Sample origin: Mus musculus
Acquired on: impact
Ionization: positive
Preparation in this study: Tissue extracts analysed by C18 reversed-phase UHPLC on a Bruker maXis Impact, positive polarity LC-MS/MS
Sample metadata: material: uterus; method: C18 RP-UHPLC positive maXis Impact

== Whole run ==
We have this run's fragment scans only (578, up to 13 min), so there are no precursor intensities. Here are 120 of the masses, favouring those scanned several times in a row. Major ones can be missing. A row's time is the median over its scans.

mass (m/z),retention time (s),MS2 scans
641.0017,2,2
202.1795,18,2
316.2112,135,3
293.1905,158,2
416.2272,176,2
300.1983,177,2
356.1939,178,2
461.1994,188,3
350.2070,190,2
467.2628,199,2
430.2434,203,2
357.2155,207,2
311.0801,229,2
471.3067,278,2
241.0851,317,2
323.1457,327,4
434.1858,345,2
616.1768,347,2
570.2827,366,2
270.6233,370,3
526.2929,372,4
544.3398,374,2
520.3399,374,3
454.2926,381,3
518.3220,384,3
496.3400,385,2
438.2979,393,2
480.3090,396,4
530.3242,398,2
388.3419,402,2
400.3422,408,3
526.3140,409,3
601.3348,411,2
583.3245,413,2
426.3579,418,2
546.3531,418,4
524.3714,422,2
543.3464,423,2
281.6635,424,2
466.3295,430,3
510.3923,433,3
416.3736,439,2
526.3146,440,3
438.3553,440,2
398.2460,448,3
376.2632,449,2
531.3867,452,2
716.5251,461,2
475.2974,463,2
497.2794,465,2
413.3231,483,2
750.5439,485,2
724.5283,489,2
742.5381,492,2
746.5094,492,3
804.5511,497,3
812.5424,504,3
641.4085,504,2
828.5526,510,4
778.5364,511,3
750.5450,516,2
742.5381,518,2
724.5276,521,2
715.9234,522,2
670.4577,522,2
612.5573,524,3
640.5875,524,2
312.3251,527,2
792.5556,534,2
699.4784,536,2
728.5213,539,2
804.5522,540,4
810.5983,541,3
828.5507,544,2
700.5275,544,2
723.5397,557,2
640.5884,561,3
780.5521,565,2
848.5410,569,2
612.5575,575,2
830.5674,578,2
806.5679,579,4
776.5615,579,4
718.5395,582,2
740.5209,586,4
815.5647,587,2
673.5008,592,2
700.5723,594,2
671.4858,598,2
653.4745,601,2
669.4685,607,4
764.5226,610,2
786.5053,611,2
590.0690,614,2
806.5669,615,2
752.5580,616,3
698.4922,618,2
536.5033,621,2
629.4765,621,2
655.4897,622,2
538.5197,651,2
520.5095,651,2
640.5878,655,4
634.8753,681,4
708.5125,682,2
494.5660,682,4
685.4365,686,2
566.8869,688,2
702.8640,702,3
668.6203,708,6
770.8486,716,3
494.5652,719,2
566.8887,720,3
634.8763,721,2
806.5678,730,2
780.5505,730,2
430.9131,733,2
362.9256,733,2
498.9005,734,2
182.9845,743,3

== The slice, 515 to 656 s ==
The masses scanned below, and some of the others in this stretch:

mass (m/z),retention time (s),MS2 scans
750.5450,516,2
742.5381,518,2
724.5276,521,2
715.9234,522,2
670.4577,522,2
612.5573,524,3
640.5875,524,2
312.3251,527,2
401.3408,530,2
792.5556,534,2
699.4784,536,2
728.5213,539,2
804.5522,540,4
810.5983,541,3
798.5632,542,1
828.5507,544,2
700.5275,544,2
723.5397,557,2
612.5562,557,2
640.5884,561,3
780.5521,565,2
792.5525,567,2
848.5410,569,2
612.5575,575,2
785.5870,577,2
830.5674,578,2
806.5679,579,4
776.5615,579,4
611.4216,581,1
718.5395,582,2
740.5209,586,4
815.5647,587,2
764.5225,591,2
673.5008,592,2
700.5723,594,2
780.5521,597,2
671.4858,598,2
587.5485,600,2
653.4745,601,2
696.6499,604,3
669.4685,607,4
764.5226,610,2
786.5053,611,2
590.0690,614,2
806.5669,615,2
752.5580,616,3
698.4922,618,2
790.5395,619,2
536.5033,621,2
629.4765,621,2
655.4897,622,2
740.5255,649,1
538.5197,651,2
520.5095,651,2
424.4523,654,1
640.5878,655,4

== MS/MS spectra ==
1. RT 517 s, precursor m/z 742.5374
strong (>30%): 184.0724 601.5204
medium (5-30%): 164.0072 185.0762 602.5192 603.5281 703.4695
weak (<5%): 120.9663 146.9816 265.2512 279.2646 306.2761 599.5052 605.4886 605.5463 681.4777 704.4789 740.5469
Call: Ion formula C41H77NO8P+; adduct and structure open. Class: Glycerophospholipids.
Peaks: 601.5204 = C39H69O4+

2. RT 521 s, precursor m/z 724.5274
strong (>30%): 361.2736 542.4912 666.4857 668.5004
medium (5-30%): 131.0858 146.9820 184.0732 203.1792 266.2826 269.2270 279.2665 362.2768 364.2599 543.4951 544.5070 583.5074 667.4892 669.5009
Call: Ion formula C41H75NO7P+; adduct and structure open. Class: Glycerophospholipids.
Peaks: 668.5004 = C38H71NO6P+ loss of C3H4O; 666.4857 = C38H69NO6P+ loss of C3H6O; 583.5074 = C39H67O3+; 364.2599 = C18H39NO4P+; 361.2736 = C23H37O3+; 269.2270 = C20H29+; 203.1792 = C15H23+; 131.0858 = C10H11+

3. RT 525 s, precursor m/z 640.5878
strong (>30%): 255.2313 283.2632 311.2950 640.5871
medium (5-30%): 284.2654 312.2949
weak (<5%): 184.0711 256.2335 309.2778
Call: Ion formula probably C39H78NO5+.
Peaks: 640.5871 = C39H78NO5+ precursor; 311.2950 = C20H39O2+; 283.2632 = C18H35O2+; 255.2313 = C16H31O2+

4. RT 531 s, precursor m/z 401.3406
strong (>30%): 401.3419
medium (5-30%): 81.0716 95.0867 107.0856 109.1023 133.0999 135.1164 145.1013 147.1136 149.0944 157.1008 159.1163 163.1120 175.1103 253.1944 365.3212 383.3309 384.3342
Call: Ion formula C27H45O2+; adduct and structure open. Class: Steroids and steroid derivatives.
Ranked candidates for C27H44O2 [M+H]+: 7-Oxocholesterol, CC(C)CCCC(C)C1CCC2C3C(=O)C=C4CC(O)CCC4(C)C3CCC12C 9%; alfacalcidol, C=C1C(=CC=C2CCCC3(C)C2CCC3C(C)CCCC(C)C)CC(O)CC1O 5%; other 86%
Peaks: 401.3419 = C27H45O2+ precursor; 383.3309 = C27H43O+ loss of H2O; 365.3212 = C27H41+ loss of 2 H2O; 163.1120 = C11H15O+; 159.1163 = C12H15+; 157.1008 = C12H13+; 145.1013 = C11H13+; 135.1164 = C10H15+; 107.0856 = C8H11+

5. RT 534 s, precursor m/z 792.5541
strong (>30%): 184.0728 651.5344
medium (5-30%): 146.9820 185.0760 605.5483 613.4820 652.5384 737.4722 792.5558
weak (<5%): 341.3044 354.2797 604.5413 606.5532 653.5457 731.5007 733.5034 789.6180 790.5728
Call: Ion formula C45H79NO8P+; adduct and structure open. Class: Glycerophospholipids.
Peaks: 792.5558 = C45H79NO8P+ precursor; 651.5344 = C43H71O4+; 605.5483 = C39H73O4+

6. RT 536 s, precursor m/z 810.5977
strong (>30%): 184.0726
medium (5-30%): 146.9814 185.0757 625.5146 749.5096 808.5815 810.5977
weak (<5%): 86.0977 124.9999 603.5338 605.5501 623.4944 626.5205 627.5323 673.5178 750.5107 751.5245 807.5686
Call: C46H85NO8P+; most likely C46H84NO8P as [M+H]+. No structure assigned. Class: Glycerophospholipids.
Peaks: 810.5977 = C46H85NO8P+ precursor; 751.5245 = C43H76O8P+ loss of C3H9N; 627.5323 = C41H71O4+; 625.5146 = C34H74O7P+

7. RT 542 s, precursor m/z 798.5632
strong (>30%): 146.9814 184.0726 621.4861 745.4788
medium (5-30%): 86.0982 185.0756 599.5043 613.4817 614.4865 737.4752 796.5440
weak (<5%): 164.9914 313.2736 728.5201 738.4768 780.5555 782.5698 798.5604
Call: Lipid PC 36:4;O (C44H80NO9P, [M+H]+); chains and positions are not fixed.
Peaks: 798.5604 = C44H81NO9P+ precursor; 728.5201 = C40H75NO8P+ loss of C4H6O; 599.5043 = C39H67O4+; 313.2736 = C19H37O3+

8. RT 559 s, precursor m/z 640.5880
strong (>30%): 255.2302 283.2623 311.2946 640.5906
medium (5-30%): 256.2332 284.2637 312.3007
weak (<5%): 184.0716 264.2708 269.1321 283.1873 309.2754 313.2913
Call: Ion formula probably C39H78NO5+.
Peaks: 640.5906 = C39H78NO5+ precursor; 311.2946 = C20H39O2+; 283.2623 = C18H35O2+

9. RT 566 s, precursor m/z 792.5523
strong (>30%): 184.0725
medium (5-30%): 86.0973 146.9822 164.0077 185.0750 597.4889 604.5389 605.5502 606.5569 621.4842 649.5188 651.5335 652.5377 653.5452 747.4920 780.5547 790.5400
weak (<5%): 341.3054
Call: Ion formula C45H79NO8P+; adduct and structure open. Class: Glycerophospholipids.
Peaks: 621.4842 = C34H70O7P+; 605.5502 = C39H73O4+; 597.4889 = C39H65O4+; 341.3054 = C21H41O3+; 86.0973 = C5H12N+

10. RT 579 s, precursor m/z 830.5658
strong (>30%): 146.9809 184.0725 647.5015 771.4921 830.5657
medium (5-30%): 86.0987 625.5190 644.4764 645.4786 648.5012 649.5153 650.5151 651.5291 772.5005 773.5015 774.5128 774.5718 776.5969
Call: Ion formula C46H82NNaO8P+; adduct and structure open. Class: Glycerophospholipids.
Peaks: 830.5657 = C46H82NNaO8P+ precursor; 772.5005 = C43H74NaO8P+•; 771.4921 = C43H73NaO8P+ loss of C3H9N; 644.4764 = C37H68NNaO4P+; 146.9809 = C2H5NaO4P+

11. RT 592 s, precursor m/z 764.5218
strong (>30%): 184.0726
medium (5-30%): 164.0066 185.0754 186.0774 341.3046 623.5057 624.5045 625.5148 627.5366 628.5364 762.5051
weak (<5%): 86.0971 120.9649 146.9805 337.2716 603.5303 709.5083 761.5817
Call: Ion formula C43H75NO8P+; adduct and structure open. Class: Glycerophospholipids.
Peaks: 627.5366 = C41H71O4+; 623.5057 = C41H67O4+; 341.3046 = C21H41O3+

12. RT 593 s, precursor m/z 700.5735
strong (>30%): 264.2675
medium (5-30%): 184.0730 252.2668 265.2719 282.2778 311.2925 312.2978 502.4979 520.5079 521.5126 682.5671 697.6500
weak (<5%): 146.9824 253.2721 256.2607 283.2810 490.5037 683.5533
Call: [M+H]+ of HexCer 18:1;O2/16:0, C40H77NO8 (rule-based lipid annotation).
Peaks: 520.5079 = C34H66NO2+; 502.4979 = C34H64NO+; 264.2675 = C18H34N+

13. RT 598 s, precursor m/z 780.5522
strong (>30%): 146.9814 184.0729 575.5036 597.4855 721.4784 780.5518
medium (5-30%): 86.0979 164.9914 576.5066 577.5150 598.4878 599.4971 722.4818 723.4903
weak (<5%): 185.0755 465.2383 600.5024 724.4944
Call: Tentatively the lipid PC 34:2 (C42H80NO8P, [M+Na]+).
Peaks: 780.5518 = C42H80NNaO8P+ precursor; 721.4784 = C39H71NaO8P+ loss of C3H9N; 577.5150 = C35H70NaO4+; 465.2383 = C23H39NaO6P+; 146.9814 = C2H5NaO4P+

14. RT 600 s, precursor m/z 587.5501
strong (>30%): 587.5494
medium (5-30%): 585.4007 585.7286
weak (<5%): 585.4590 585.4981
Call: Ion formula probably C36H72N2NaO2+. Another ion of the same compound would help confirm this.

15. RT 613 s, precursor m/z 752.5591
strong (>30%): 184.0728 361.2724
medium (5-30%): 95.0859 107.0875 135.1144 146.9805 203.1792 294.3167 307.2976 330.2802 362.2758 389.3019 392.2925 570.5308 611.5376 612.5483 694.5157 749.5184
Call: Ion formula C43H79NO7P+; adduct and structure open. Class: Glycerophospholipids.
Peaks: 694.5157 = C40H73NO6P+ loss of C3H6O; 612.5483 = C37H75NO3P+; 611.5376 = C41H71O3+; 392.2925 = C20H43NO4P+; 361.2724 = C23H37O3+; 330.2802 = C22H36NO+; 294.3167 = C20H40N+; 203.1792 = C15H23+; 95.0859 = C7H11+

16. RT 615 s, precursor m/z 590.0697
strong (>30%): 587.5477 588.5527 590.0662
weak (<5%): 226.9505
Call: Reads as inorganic or metal-containing ion.

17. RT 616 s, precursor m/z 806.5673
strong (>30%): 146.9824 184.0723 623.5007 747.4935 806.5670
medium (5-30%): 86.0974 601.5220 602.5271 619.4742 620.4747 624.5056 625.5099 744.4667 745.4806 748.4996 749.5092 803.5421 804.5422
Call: Ion formula probably C46H81NO8P+. Class: Glycerophospholipids.
Peaks: 806.5670 = C46H81NO8P+ precursor; 749.5092 = C43H74O8P+ loss of C3H7N; 747.4935 = C43H72O8P+ loss of C3H9N; 619.4742 = C37H66NO4P+•; 86.0974 = C5H12N+

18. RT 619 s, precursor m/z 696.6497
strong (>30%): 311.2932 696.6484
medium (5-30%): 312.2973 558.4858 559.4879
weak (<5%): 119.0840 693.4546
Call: C43H86NO5+; most likely C43H86NO5 as [M]+. No structure assigned.
Ranked candidates: 2-hydroxyethyl-methyl-bis(2-octadecanoyloxyethyl)azanium, CCCCCCCCCCCCCCCCCC(=O)OCC[N+](C)(CCO)CCOC(=O)CCCCCCCCCCCCCCCCC as [M]+ 42%; CCCCCCCCCCCCCCCCCC(=O)OCCN(CCCO)CCOC(=O)CCCCCCCCCCCCCCCCC as [M+H]+ 5%; CCCCCCCCCCCCCCCCCC(=O)OCC[N+](C)(C)CC(O)COC(=O)CCCCCCCCCCCCCCCCC as [M]+ 4%; other 49%
Peaks: 696.6484 = C43H86NO5+ precursor; 311.2932 = C20H39O2+

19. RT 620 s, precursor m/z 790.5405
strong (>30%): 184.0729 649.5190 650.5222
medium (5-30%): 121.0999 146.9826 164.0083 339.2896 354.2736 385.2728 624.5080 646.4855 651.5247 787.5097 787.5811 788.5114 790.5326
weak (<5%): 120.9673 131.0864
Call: Ion formula C45H77NO8P+; adduct and structure open. Class: Glycerophospholipids.
Peaks: 790.5326 = C45H77NO8P+ precursor; 649.5190 = C43H69O4+; 646.4855 = C42H64NO4+; 339.2896 = C21H39O3+; 131.0864 = C10H11+

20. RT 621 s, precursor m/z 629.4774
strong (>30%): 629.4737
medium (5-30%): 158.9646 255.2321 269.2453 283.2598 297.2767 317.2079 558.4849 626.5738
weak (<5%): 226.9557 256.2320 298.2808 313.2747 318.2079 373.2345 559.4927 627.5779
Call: Ion formula C37H66NaO6+; adduct and structure open. A better scan would help confirm this.

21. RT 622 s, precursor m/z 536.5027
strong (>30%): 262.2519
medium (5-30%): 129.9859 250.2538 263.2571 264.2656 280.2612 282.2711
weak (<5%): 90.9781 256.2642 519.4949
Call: Tentatively the lipid Cer 34:2;O2 (C34H65NO3, [M+H]+). Another ion of the same compound would help confirm this.
Peaks: 262.2519 = C18H32N+; 250.2538 = C17H32N+

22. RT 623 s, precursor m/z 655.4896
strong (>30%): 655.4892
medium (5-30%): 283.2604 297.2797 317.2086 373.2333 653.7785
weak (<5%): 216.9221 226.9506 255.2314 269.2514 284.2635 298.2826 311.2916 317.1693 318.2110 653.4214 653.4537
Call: Ion formula probably C39H68NaO6+. A better scan would help confirm this.

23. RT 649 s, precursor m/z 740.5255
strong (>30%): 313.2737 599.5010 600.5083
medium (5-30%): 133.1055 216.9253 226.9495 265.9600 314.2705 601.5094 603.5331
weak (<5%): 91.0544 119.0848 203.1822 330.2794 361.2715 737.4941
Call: phosphatidylethanolamine; PE 36:4; C41H74NO8P; [M+H]+.
Peaks: 603.5331 = C39H71O4+; 599.5010 = C39H67O4+; 330.2794 = C22H36NO+; 314.2705 = C18H36NO3+; 313.2737 = C19H37O3+

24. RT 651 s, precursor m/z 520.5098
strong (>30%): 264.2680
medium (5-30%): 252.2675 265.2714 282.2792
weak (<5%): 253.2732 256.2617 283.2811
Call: Cer 18:1;O2/16:0, C34H67NO3, [M+H-H2O]+; ceramide by its class-specific fragments. Double-bond positions are not determined.
Peaks: 282.2792 = C18H36NO+; 264.2680 = C18H34N+

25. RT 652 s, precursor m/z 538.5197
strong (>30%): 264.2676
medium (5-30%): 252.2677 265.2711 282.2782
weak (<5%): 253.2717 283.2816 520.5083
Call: Elutes with scan 24, and together they fit one molecule, C34H67NO3, as [M+H-H2O]+ there and [M+H]+ here. Cer 18:1;O2/16:0, C34H67NO3, [M+H]+; ceramide by its class-specific fragments.
Peaks: 282.2782 = C18H36NO+; 264.2676 = C18H34N+; 252.2677 = C17H34N+

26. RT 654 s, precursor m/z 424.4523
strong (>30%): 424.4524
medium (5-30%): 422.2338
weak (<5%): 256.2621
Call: Ion formula C28H58NO+; adduct and structure open. A better scan would help confirm this.

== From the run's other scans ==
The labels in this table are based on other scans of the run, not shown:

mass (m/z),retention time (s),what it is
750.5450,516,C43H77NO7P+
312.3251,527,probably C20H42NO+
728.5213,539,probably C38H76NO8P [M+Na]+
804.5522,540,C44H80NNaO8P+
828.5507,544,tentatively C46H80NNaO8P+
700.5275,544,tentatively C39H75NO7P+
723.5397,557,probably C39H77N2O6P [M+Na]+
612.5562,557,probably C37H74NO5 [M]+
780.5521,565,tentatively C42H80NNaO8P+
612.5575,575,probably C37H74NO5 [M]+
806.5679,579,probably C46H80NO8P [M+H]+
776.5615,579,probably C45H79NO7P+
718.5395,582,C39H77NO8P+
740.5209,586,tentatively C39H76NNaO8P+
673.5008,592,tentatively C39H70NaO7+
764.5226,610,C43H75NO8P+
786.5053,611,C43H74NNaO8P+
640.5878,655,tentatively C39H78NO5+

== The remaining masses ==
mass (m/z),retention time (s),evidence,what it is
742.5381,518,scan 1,C41H77NO8P+
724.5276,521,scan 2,C41H75NO7P+
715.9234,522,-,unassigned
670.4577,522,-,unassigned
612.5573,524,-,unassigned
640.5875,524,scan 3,tentatively C39H78NO5+
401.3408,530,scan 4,C27H45O2+
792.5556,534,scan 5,C45H79NO8P+
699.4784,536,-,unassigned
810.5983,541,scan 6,probably C46H84NO8P [M+H]+
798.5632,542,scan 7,"PC 36:4;O, C44H80NO9P [M+H]+"
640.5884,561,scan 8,tentatively C39H78NO5+
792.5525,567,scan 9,C45H79NO8P+
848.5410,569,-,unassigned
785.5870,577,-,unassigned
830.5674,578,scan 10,C46H82NNaO8P+
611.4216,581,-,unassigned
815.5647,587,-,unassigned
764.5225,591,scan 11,C43H75NO8P+
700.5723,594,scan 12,"HexCer 18:1;O2/16:0, C40H77NO8 [M+H]+"
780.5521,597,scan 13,"tentatively PC 34:2, C42H80NO8P [M+Na]+"
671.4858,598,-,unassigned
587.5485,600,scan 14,tentatively C36H72N2NaO2+
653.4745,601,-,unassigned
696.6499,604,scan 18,probably C43H86NO5 [M]+
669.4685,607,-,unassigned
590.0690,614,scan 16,probably an inorganic or metal-containing ion
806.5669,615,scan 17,tentatively C46H81NO8P+
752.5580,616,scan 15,C43H79NO7P+
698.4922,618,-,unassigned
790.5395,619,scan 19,C45H77NO8P+
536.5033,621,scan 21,"tentatively Cer 34:2;O2, C34H65NO3 [M+H]+"
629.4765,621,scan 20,probably C37H66NaO6+
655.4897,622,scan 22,tentatively C39H68NaO6+
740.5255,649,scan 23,"PE 36:4, C41H74NO8P [M+H]+"
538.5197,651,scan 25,"Cer 18:1;O2/16:0, C34H67NO3 [M+H]+"
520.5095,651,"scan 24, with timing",probably [M+H-H2O]+ of the molecule that gives 538.5197 (Cer 18:1;O2/16:0)
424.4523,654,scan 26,probably C28H58NO+

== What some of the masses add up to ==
- At 651 s, 2 masses probably come from one molecule, Cer 18:1;O2/16:0 (C34H67NO3): 538.5197 [M+H]+ and 520.5095 [M+H-H2O]+.